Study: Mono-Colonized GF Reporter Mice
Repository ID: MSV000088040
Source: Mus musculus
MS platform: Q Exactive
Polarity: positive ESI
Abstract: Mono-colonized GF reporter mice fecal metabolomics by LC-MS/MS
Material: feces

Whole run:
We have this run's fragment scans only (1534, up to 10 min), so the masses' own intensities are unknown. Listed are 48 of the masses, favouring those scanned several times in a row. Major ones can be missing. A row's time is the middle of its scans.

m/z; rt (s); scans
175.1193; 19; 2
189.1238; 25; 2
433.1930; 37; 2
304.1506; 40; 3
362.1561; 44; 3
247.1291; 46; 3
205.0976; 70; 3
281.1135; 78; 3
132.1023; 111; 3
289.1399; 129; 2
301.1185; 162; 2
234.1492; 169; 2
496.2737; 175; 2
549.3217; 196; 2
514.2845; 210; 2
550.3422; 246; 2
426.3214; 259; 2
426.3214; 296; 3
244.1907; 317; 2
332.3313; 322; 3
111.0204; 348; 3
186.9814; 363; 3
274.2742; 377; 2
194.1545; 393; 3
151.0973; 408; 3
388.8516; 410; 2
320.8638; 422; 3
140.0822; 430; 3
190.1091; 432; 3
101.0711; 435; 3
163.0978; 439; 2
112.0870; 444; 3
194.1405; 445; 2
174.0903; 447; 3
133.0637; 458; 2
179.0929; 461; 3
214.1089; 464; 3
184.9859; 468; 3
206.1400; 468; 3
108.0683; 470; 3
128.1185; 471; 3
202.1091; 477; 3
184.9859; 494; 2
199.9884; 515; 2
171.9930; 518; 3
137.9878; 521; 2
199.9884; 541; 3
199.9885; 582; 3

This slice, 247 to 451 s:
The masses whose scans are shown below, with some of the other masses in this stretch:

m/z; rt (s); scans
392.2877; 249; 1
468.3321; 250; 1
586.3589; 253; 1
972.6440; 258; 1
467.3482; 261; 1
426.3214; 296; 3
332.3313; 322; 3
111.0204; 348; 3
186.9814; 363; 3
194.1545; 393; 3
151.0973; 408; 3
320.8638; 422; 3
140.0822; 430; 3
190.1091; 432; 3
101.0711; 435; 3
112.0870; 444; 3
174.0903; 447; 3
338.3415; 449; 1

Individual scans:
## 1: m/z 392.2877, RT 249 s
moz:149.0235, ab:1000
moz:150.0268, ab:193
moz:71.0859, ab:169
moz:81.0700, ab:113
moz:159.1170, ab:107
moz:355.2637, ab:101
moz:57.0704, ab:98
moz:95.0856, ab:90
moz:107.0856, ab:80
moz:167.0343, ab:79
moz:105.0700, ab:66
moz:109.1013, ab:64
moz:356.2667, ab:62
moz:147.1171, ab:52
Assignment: [M+H-H2O]+ of C24H40O5; a weak lead is cholic acid, CC(CCC(=O)O)C1CCC2C3C(O)CC4CC(O)CCC4(C)C3CC(O)C12C or something close to it. The selected precursor is its M+1 isotope peak. (p = 0.56)

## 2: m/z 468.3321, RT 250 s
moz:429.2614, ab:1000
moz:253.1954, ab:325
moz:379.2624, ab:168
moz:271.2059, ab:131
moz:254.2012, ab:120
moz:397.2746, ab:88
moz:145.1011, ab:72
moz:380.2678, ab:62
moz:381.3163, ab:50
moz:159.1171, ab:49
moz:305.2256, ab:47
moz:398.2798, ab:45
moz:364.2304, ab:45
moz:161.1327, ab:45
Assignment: Tentative composition C26H46NO6+. This scan alone may not settle the call. Some main peaks are unassigned, so the spectrum may be mixed.

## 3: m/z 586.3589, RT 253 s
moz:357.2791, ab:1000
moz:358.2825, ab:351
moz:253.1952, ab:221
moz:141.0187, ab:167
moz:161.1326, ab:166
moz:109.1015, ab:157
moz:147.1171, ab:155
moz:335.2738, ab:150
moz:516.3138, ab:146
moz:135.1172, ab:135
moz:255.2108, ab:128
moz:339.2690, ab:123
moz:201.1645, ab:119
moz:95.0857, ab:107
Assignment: Ion C30H52NO10+, likely [M+NH4]+ of C30H48O10; structure open. (p = 0.99). Likely class: Steroids and steroid derivatives.
Annotated peaks:
- 357.2791 C24H37O2+
- 255.2108 C19H27+
- 253.1952 C19H25+
- 201.1645 C15H21+
- 161.1326 C12H17+
- 147.1171 C11H15+
- 141.0187 C6H5O4+
- 135.1172 C10H15+
- 109.1015 C8H13+
- 95.0857 C7H11+
Ranked candidates for C30H48O10 [M+NH4]+:
- chenodeoxycholoyl-24-O-(beta-glucuronate), CC(CCC(=O)OC1OC(C(=O)O)C(O)C(O)C1O)C1CCC2C3C(O)CC4CC(O)CCC4(C)C3CCC12C (0.20)
- CC(CCC(=O)O)C1CCC2C3C(O)CC4CC(OC5OC(C(=O)O)C(O)C(O)C5O)CCC4(C)C3CCC12C (0.18)
- hyodeoxycholate 6-O-(beta-glucuronate), CC(CCC(=O)O)C1CCC2C3CC(OC4OC(C(=O)O)C(O)C(O)C4O)C4CC(O)CCC4(C)C3CCC12C (0.13)
- deoxycholic acid 3-glucuronide, CC(CCC(=O)O)C1CCC2C3CCC4CC(OC5OC(C(=O)O)C(O)C(O)C5O)CCC4(C)C3CC(O)C12C (0.07)
- hyodeoxycholoyl-24-O-(beta-glucuronate), CC(CCC(=O)OC1OC(C(=O)O)C(O)C(O)C1O)C1CCC2C3CC(O)C4CC(O)CCC4(C)C3CCC12C (0.05)
- not listed (0.37)

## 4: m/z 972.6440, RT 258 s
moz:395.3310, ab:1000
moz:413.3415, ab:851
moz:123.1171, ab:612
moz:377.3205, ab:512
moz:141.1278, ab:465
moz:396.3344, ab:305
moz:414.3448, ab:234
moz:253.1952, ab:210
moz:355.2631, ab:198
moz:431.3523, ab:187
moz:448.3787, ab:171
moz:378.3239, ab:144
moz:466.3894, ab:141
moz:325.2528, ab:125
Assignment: Low-mass fragments fit 141.1278 C9H17O+, 123.1171 C9H15+.

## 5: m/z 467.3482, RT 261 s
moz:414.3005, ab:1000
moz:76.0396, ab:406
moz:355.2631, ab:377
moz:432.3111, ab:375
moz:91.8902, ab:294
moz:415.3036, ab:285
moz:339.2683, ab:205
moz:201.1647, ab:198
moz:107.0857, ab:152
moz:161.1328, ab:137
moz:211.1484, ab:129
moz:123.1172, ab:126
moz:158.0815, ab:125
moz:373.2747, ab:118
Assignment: Likely Glycoursodeoxycholic acid, CC(CCC(=O)NCC(=O)O)C1CCC2C3C(O)CC4CC(O)CCC4(C)C3CCC12C or a close isomer (C26H43NO5, [M+NH4]+). (p = 0.88).
Annotated peaks:
- 432.3111 C26H42NO4+
- 414.3005 C26H40NO3+
- 373.2747 C24H37O3+
- 355.2631 C24H35O2+
- 339.2683 C24H35O+
- 211.1484 C16H19+
- 201.1647 C15H21+
- 161.1328 C12H17+
- 158.0815 C7H12NO3+
- 123.1172 C9H15+
- 107.0857 C8H11+
- 76.0396 C2H6NO2+
Ranked candidates for C26H43NO5 [M+NH4]+:
- Glycoursodeoxycholic acid, CC(CCC(=O)NCC(=O)O)C1CCC2C3C(O)CC4CC(O)CCC4(C)C3CCC12C (0.27)
- glycodeoxycholic acid, CC(CCC(=O)NCC(=O)O)C1CCC2C3CCC4CC(O)CCC4(C)C3CC(O)C12C (0.12)
- Glycohyodeoxycholic acid, CC(CCC(=O)NCC(=O)O)C1CCC2C3CC(O)C4CC(O)CCC4(C)C3CCC12C (0.06)
- not listed (0.55)

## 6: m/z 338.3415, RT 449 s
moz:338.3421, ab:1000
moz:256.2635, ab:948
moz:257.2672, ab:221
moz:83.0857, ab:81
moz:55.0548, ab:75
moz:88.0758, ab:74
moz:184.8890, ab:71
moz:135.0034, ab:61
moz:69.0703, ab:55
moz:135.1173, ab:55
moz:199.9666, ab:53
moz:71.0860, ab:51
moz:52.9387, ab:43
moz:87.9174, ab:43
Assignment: Likely N-cyclohexylhexadecanamide, CCCCCCCCCCCCCCCC(=O)NC1CCCCC1 or a close isomer (C22H43NO, [M+H]+). (p = 0.72). Likely class: Fatty Acyls.
Annotated peaks:
- 338.3421 C22H44NO+ (precursor)
- 256.2635 C16H34NO+
- 135.1173 C10H15+
- 88.0758 C4H10NO+
- 83.0857 C6H11+
- 71.0860 C5H11+
- 69.0703 C5H9+
- 55.0548 C4H7+

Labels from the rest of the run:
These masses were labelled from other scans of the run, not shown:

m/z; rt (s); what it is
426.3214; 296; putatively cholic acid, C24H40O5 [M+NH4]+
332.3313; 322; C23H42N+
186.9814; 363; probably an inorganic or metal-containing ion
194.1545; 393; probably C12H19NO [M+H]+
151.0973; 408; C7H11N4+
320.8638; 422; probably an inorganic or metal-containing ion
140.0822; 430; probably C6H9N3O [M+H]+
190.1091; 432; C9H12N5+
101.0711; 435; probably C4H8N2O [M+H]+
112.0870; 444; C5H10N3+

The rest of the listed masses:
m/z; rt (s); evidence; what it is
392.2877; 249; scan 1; perhaps an isotope peak of C24H39O4+
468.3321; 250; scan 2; tentatively C26H46NO6+ (the spectrum may be mixed)
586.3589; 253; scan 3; probably C30H48O10 [M+NH4]+
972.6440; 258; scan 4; unassigned
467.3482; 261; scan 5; likely Glycoursodeoxycholic acid or an isomer, C26H43NO5 [M+NH4]+
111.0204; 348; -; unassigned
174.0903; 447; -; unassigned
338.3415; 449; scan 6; likely N-cyclohexylhexadecanamide or an isomer, C22H43NO [M+H]+, usually a lab contaminant